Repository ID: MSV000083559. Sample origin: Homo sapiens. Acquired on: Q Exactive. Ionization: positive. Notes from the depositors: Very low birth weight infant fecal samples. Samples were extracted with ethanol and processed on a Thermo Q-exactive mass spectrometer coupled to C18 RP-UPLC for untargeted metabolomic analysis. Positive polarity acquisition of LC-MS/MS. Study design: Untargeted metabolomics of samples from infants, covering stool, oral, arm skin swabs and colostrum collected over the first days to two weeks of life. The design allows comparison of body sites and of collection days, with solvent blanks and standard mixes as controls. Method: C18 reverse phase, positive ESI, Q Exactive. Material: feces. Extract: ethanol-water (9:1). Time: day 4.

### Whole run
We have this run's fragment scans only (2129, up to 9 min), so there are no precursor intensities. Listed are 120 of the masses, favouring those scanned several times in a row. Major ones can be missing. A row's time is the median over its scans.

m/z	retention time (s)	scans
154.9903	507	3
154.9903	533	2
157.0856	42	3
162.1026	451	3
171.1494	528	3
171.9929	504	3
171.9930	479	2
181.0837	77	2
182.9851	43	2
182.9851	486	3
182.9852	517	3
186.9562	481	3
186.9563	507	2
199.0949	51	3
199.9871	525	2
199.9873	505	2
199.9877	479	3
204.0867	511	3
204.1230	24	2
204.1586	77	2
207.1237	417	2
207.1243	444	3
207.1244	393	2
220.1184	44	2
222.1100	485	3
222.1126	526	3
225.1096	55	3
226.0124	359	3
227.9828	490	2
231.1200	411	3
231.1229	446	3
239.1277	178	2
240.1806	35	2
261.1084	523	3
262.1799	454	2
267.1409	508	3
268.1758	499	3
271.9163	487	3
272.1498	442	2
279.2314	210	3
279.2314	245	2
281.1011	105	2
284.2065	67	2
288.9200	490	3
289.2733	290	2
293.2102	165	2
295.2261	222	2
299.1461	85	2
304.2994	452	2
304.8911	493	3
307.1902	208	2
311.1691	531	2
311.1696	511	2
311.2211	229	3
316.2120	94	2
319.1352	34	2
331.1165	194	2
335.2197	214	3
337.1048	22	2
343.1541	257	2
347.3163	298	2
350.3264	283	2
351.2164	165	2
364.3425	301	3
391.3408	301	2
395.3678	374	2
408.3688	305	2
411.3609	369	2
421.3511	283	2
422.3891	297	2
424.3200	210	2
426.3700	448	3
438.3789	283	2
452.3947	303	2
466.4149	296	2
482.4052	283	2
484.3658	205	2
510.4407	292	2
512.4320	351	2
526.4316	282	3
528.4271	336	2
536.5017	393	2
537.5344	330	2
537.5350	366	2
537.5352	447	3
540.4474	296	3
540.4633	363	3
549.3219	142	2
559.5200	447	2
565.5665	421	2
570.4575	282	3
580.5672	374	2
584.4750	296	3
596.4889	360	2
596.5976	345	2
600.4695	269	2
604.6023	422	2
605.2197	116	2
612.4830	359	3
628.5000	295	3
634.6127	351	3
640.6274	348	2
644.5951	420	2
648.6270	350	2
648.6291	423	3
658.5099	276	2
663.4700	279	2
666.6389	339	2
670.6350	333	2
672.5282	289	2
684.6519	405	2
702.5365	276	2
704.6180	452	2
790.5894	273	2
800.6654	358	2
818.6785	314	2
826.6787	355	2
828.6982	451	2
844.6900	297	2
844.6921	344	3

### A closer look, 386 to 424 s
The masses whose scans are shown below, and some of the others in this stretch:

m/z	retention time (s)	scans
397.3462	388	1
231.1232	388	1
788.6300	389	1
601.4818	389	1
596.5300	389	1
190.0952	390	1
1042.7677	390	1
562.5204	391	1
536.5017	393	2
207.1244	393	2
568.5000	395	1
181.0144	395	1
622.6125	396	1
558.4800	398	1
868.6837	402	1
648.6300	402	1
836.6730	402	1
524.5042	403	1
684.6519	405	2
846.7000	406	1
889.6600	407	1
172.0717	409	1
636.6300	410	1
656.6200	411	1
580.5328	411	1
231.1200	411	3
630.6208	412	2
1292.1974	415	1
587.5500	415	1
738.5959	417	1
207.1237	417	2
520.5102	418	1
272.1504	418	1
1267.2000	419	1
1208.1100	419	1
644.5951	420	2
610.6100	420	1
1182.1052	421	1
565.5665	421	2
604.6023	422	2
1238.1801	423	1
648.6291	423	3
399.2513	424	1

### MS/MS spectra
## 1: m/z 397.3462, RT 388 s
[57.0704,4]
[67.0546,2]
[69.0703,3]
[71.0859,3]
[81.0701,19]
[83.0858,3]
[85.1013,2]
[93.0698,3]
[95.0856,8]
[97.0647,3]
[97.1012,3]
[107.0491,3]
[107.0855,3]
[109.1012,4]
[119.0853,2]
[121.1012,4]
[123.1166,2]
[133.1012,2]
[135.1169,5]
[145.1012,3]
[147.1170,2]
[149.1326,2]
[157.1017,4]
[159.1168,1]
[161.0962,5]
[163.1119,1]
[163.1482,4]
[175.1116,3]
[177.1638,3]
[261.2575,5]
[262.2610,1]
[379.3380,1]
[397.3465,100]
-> Ion C28H45O+, likely [M+H]+ of C28H44O; structure open. Confidence 0.76. Likely class: Steroids and steroid derivatives.
Chance of each structure for C28H44O [M+H]+:
  campesta-3,5-dien-7-one, CC(C)C(C)CCC(C)C1CCC2C3C(=O)C=C4C=CCCC4(C)C3CCC12C (0.10)
  none of these (0.90)
Peaks:
  57.0704 = C4H9+
  67.0546 = C5H7+
  69.0703 = C5H9+
  71.0859 = C5H11+
  81.0701 = C6H9+
  83.0858 = C6H11+
  85.1013 = C6H13+
  93.0698 = C7H9+
  95.0856 = C7H11+
  97.0647 = C6H9O+
  97.1012 = C7H13+
  107.0491 = C7H7O+
  107.0855 = C8H11+
  109.1012 = C8H13+
  119.0853 = C9H11+
  121.1012 = C9H13+
  123.1166 = C9H15+
  133.1012 = C10H13+
  135.1169 = C10H15+
  145.1012 = C11H13+
  147.1170 = C11H15+
  149.1326 = C11H17+
  157.1017 = C12H13+
  159.1168 = C12H15+
  161.0962 = C11H13O+
  163.1119 = C11H15O+
  163.1482 = C12H19+
  175.1116 = C12H15O+
  177.1638 = C13H21+
  261.2575 = C19H33+
  379.3380 = C28H43+ (loss of H2O)
  397.3465 = precursor

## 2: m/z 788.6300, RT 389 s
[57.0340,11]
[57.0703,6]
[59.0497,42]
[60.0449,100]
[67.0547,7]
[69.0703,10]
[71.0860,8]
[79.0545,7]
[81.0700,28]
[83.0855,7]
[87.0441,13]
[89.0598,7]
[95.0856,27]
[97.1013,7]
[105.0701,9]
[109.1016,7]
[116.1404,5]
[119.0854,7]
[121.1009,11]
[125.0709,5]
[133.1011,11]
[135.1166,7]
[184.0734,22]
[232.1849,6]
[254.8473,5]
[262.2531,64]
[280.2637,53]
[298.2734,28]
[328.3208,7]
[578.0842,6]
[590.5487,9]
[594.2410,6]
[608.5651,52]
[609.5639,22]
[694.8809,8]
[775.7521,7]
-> Ion C44H86NO10+, likely [M+H]+ of C44H85NO10; structure open. Confidence 0.91. Likely class: Fatty Acyls.
Peaks:
  57.0340 = C3H5O+
  57.0703 = C4H9+
  59.0497 = C3H7O+
  60.0449 = C2H6NO+
  67.0547 = C5H7+
  69.0703 = C5H9+
  71.0860 = C5H11+
  79.0545 = C6H7+
  81.0700 = C6H9+
  83.0855 = C6H11+
  87.0441 = C4H7O2+
  95.0856 = C7H11+
  97.1013 = C7H13+
  105.0701 = C8H9+
  109.1016 = C8H13+
  119.0854 = C9H11+
  121.1009 = C9H13+
  133.1011 = C10H13+
  135.1166 = C10H15+
  262.2531 = C18H32N+
  280.2637 = C18H34NO+
  298.2734 = C18H36NO2+
  328.3208 = C20H42NO2+
  590.5487 = C38H72NO3+
  608.5651 = C38H74NO4+
  609.5639 = C42H73O2+

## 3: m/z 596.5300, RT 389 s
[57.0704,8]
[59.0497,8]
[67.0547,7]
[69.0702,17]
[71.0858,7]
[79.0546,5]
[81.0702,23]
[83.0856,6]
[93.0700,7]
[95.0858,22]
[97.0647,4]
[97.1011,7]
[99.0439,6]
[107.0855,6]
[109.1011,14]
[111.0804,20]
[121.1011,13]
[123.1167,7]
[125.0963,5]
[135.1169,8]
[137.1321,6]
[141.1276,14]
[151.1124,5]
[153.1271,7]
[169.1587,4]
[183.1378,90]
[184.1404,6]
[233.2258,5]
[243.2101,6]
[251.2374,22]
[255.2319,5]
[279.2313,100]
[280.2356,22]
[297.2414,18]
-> Ion C36H70NO5+, likely [M+NH4]+ of C36H66O5; structure open. Confidence 0.80.
Peaks:
  57.0704 = C4H9+
  59.0497 = C3H7O+
  67.0547 = C5H7+
  69.0702 = C5H9+
  71.0858 = C5H11+
  79.0546 = C6H7+
  81.0702 = C6H9+
  83.0856 = C6H11+
  93.0700 = C7H9+
  95.0858 = C7H11+
  97.0647 = C6H9O+
  97.1011 = C7H13+
  99.0439 = C5H7O2+
  107.0855 = C8H11+
  109.1011 = C8H13+
  111.0804 = C7H11O+
  121.1011 = C9H13+
  123.1167 = C9H15+
  125.0963 = C8H13O+
  135.1169 = C10H15+
  137.1321 = C10H17+
  141.1276 = C9H17O+
  151.1124 = C10H15O+
  153.1271 = C10H17O+
  169.1587 = C11H21O+
  183.1378 = C11H19O2+
  233.2258 = C17H29+
  243.2101 = C18H27+
  251.2374 = C17H31O+
  255.2319 = C16H31O2+
  279.2313 = C18H31O2+
  297.2414 = C18H33O3+

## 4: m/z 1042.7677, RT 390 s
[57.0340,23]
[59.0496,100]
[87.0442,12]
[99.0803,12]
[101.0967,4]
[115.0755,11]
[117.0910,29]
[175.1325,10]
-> Fragments with one fitting formula: 87.0442 C4H7O2+, 59.0496 C3H7O+, 57.0340 C3H5O+. Formula: undetermined. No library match.

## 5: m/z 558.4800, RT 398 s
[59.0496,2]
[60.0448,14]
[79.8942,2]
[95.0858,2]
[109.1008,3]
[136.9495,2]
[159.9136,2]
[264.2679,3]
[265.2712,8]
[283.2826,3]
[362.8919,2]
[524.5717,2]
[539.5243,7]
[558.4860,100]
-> Fragments with one fitting formula: 109.1008 C8H13+, 95.0858 C7H11+, 60.0448 C2H6NO+, 59.0496 C3H7O+. Formula: undetermined. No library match.

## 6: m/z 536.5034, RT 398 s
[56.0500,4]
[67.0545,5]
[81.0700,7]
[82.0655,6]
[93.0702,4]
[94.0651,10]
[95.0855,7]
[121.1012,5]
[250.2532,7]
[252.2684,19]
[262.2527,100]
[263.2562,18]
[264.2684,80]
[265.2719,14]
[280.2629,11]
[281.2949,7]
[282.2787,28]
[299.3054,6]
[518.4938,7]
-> Fragments are those of a ceramide. Mass fits Cer 34:2;O2, C34H65NO3, as [M+H]+.
Peaks:
  56.0500 = C3H6N+
  67.0545 = C5H7+
  81.0700 = C6H9+
  82.0655 = C5H8N+
  93.0702 = C7H9+
  94.0651 = C6H8N+
  95.0855 = C7H11+
  121.1012 = C9H13+
  250.2532 = C17H32N+
  252.2684 = C17H34N+
  262.2527 = C18H32N+
  264.2684 = C18H34N+
  280.2629 = C18H34NO+
  282.2787 = C18H36NO+
  518.4938 = C34H64NO2+ (loss of H2O)

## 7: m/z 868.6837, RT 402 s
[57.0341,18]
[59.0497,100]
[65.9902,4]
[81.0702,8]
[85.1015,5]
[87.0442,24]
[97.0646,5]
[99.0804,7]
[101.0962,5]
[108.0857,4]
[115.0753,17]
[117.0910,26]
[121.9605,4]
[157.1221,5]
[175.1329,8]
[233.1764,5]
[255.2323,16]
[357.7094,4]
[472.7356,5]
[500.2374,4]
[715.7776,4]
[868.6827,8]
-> Likely the lipid HexCer 42:0;O4 (C48H95NO10, [M+Na]+). This ion alone may not settle the call. Confidence 0.90.
Peaks:
  57.0341 = C3H5O+
  59.0497 = C3H7O+
  81.0702 = C6H9+
  85.1015 = C6H13+
  87.0442 = C4H7O2+
  97.0646 = C6H9O+
  99.0804 = C6H11O+
  101.0962 = C6H13O+
  115.0753 = C6H11O2+
  117.0910 = C6H13O2+
  157.1221 = C9H17O2+
  175.1329 = C9H19O3+
  233.1764 = C12H25O4+
  255.2323 = C16H31O2+
  868.6827 = precursor

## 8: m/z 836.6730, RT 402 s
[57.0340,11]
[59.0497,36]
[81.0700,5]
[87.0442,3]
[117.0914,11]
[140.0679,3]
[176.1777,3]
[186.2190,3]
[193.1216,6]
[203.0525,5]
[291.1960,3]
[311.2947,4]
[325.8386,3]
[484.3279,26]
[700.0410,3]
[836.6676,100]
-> Fragments with one fitting formula: 87.0442 C4H7O2+, 81.0700 C6H9+, 59.0497 C3H7O+, 57.0340 C3H5O+. Formula: undetermined. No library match.

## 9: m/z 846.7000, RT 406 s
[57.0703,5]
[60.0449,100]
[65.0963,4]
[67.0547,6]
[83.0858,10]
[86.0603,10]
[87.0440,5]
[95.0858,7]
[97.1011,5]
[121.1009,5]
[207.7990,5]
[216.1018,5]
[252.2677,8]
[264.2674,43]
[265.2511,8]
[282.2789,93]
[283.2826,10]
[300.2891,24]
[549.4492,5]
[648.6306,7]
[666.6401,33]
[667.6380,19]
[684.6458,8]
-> Comes out with scan 7, and the two masses fit one molecule, C48H95NO10, as [M+Na]+ there and [M+H]+ here. That would make the ion C48H96NO10+.
Peaks:
  57.0703 = C4H9+
  60.0449 = C2H6NO+
  67.0547 = C5H7+
  83.0858 = C6H11+
  86.0603 = C4H8NO+
  87.0440 = C4H7O2+
  95.0858 = C7H11+
  97.1011 = C7H13+
  121.1009 = C9H13+
  216.1018 = C13H14NO2+
  252.2677 = C17H34N+
  264.2674 = C18H34N+
  265.2511 = C18H33O+
  282.2789 = C18H36NO+
  300.2891 = C18H38NO2+
  648.6306 = C42H82NO3+
  666.6401 = C42H84NO4+
  667.6380 = C46H83O2+
  684.6458 = C42H86NO5+

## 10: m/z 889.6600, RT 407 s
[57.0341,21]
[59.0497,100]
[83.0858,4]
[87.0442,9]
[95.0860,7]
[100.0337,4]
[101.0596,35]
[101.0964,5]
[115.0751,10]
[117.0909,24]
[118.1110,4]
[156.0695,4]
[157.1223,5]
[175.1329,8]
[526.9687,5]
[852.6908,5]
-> Fragments with one fitting formula: 95.0860 C7H11+, 87.0442 C4H7O2+, 59.0497 C3H7O+, 57.0341 C3H5O+. Formula: undetermined. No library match.

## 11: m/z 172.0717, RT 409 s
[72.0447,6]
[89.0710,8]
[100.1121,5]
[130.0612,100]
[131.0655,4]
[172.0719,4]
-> Ion C6H10N3O3+, likely [M+H]+ of C6H9N3O3; structure open. Confidence 0.98.
Chance of each structure for C6H9N3O3 [M+H]+:
  CC(=O)NC1CNC(=O)NC1=O (in silico) (0.09)
  N-(4-methyl-2,5-dioxoimidazolidin-4-yl)acetamide, CC(=O)NC1(C)NC(=O)NC1=O (0.08)
  N-[(2,5-dioxoimidazolidin-4-yl)methyl]acetamide, CC(=O)NCC1NC(=O)NC1=O (0.07)
  N-(3-methyl-2,5-dioxoimidazolidin-4-yl)acetamide, CC(=O)NC1C(=O)NC(=O)N1C (0.05)
  none of these (0.71)
Peaks:
  72.0447 = C3H6NO+
  89.0710 = C3H9N2O+ (loss of C3HNO2)
  130.0612 = C4H8N3O2+ (loss of C2H2O)
  172.0719 = precursor

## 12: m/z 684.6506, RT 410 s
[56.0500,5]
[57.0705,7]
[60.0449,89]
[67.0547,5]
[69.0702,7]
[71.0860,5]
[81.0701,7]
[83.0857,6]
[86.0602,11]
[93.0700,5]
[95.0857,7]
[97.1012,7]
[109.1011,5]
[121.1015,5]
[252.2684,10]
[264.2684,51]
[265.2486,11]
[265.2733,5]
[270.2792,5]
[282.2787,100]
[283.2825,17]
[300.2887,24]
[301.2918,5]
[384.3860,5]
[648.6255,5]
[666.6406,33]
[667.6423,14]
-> Composition C42H86NO5+; not identified further. Confidence 1.00. Likely class: Sphingolipids.
Peaks:
  56.0500 = C3H6N+
  57.0705 = C4H9+
  60.0449 = C2H6NO+
  67.0547 = C5H7+
  69.0702 = C5H9+
  71.0860 = C5H11+
  81.0701 = C6H9+
  83.0857 = C6H11+
  86.0602 = C4H8NO+
  93.0700 = C7H9+
  95.0857 = C7H11+
  97.1012 = C7H13+
  109.1011 = C8H13+
  121.1015 = C9H13+
  252.2684 = C17H34N+
  264.2684 = C18H34N+
  270.2792 = C17H36NO+
  282.2787 = C18H36NO+
  300.2887 = C18H38NO2+
  384.3860 = C24H50NO2+
  648.6255 = C42H82NO3+ (loss of 2 H2O)
  666.6406 = C42H84NO4+ (loss of H2O)

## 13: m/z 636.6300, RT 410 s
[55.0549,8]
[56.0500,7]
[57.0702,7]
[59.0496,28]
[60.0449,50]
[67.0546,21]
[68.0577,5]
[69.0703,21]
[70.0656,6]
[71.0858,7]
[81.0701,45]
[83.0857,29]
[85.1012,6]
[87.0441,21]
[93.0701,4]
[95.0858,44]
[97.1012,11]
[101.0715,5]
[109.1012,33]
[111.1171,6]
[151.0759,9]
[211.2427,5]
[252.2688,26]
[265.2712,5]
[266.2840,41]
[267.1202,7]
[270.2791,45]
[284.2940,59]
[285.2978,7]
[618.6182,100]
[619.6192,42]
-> Lipid Cer 41:1;O2 (C41H81NO3, [M+H]+); chains and positions are not fixed. Confidence 0.94.
Peaks:
  55.0549 = C4H7+
  56.0500 = C3H6N+
  57.0702 = C4H9+
  59.0496 = C3H7O+
  60.0449 = C2H6NO+
  67.0546 = C5H7+
  69.0703 = C5H9+
  70.0656 = C4H8N+
  71.0858 = C5H11+
  81.0701 = C6H9+
  83.0857 = C6H11+
  85.1012 = C6H13+
  87.0441 = C4H7O2+
  93.0701 = C7H9+
  95.0858 = C7H11+
  97.1012 = C7H13+
  109.1012 = C8H13+
  111.1171 = C8H15+
  151.0759 = C9H11O2+
  211.2427 = C15H31+
  252.2688 = C17H34N+
  266.2840 = C18H36N+
  270.2791 = C17H36NO+
  284.2940 = C18H38NO+
  618.6182 = C41H80NO2+ (loss of H2O)

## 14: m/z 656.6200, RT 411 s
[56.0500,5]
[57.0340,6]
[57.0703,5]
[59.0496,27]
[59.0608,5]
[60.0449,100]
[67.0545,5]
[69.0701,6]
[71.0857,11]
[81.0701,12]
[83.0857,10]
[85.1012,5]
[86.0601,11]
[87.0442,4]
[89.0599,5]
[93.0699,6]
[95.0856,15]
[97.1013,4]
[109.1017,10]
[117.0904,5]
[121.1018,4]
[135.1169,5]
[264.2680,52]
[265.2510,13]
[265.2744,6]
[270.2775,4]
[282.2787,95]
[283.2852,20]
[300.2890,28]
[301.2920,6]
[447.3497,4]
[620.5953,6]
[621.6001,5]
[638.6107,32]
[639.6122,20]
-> Composition C40H82NO5+; not identified further. Confidence 1.00. Likely class: Sphingolipids.
Peaks:
  56.0500 = C3H6N+
  57.0340 = C3H5O+
  57.0703 = C4H9+
  59.0496 = C3H7O+
  60.0449 = C2H6NO+
  67.0545 = C5H7+
  69.0701 = C5H9+
  71.0857 = C5H11+
  81.0701 = C6H9+
  83.0857 = C6H11+
  85.1012 = C6H13+
  86.0601 = C4H8NO+
  87.0442 = C4H7O2+
  93.0699 = C7H9+
  95.0856 = C7H11+
  97.1013 = C7H13+
  109.1017 = C8H13+
  117.0904 = C6H13O2+
  121.1018 = C9H13+
  135.1169 = C10H15+
  264.2680 = C18H34N+
  265.2510 = C18H33O+
  270.2775 = C17H36NO+
  282.2787 = C18H36NO+
  300.2890 = C18H38NO2+
  620.5953 = C40H78NO3+ (loss of 2 H2O)
  638.6107 = C40H80NO4+ (loss of H2O)

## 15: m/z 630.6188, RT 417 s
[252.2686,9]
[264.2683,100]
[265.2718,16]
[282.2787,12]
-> Level 3: Cer 18:1;O2/24:1 | C42H81NO3 | [M+H-H2O]+.
Peaks:
  252.2686 = C17H34N+
  264.2683 = C18H34N+
  282.2787 = C18H36NO+

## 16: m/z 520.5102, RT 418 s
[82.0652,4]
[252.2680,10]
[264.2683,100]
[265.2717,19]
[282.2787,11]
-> Level 3: Cer 18:1;O2/16:0 | C34H67NO3 | [M+H-H2O]+. Double-bond positions are not determined.
Peaks:
  82.0652 = C5H8N+
  252.2680 = C17H34N+
  264.2683 = C18H34N+
  282.2787 = C18H36NO+

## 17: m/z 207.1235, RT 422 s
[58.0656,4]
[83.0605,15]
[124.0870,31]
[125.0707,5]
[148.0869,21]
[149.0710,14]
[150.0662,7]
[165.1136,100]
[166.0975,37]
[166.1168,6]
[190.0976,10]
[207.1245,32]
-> Composition C10H15N4O+; not identified further. Confidence 0.92.
Peaks:
  58.0656 = C3H8N+
  83.0605 = C4H7N2+
  124.0870 = C6H10N3+ (loss of C4H5NO)
  125.0707 = C6H9N2O+ (loss of C4H6N2)
  148.0869 = C8H10N3+ (loss of C2H5NO)
  149.0710 = C8H9N2O+ (loss of C2H6N2)
  150.0662 = C7H8N3O+ (loss of C3H7N)
  165.1136 = C8H13N4+ (loss of C2H2O)
  166.0975 = C8H12N3O+ (loss of C2H3N)
  190.0976 = C10H12N3O+ (loss of NH3)
  207.1245 = precursor

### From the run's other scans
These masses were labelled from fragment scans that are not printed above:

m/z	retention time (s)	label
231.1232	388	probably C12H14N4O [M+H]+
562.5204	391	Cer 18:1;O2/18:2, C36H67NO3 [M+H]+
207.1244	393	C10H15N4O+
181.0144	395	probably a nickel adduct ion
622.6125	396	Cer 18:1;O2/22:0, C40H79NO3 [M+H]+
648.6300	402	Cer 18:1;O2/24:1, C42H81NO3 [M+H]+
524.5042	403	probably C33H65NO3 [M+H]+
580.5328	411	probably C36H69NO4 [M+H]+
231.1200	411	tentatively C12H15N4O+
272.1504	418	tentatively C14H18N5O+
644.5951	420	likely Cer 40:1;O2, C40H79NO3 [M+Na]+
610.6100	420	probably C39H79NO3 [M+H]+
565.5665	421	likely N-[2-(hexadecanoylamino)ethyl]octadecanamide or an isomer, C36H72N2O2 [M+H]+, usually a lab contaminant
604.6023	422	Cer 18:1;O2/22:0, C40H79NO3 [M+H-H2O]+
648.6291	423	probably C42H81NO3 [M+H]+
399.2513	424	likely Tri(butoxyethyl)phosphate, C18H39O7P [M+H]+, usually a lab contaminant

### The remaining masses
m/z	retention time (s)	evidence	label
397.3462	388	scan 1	probably C28H44O [M+H]+
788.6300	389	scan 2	probably C44H85NO10 [M+H]+
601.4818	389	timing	probably [M+Na]+ of the molecule that gives 596.5300 (C36H66O5)
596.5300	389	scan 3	probably C36H66O5 [M+NH4]+
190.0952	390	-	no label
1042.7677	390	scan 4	no label
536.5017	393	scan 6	Cer 34:2;O2, C34H65NO3 [M+H]+
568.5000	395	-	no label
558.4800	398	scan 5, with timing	probably [M+Na]+ of the molecule that gives 536.5017 (Cer 34:2;O2)
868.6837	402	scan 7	likely HexCer 42:0;O4, C48H95NO10 [M+Na]+
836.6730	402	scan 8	no label
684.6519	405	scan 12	C42H86NO5+
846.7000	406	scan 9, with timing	probably [M+H]+ of the molecule that gives 868.6837 (likely HexCer 42:0;O4)
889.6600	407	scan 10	no label
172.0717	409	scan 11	probably C6H9N3O3 [M+H]+
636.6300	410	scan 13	Cer 41:1;O2, C41H81NO3 [M+H]+
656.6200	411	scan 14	C40H82NO5+
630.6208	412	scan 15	Cer 18:1;O2/24:1, C42H81NO3 [M+H-H2O]+
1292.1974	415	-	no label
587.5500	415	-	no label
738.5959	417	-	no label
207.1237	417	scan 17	C10H15N4O+
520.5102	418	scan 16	Cer 18:1;O2/16:0, C34H67NO3 [M+H-H2O]+
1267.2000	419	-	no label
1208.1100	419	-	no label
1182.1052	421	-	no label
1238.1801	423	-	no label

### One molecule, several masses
- At 389 s, 2 masses probably come from one molecule, C36H66O5: 596.5300 [M+NH4]+ and 601.4818 [M+Na]+.
- At 393 s, 2 masses probably come from one molecule, Cer 34:2;O2 (C34H65NO3): 536.5017 [M+H]+ and 558.4800 [M+Na]+.
- At 402 s, 2 masses probably come from one molecule, likely HexCer 42:0;O4 (C48H95NO10): 868.6837 [M+Na]+ and 846.7000 [M+H]+.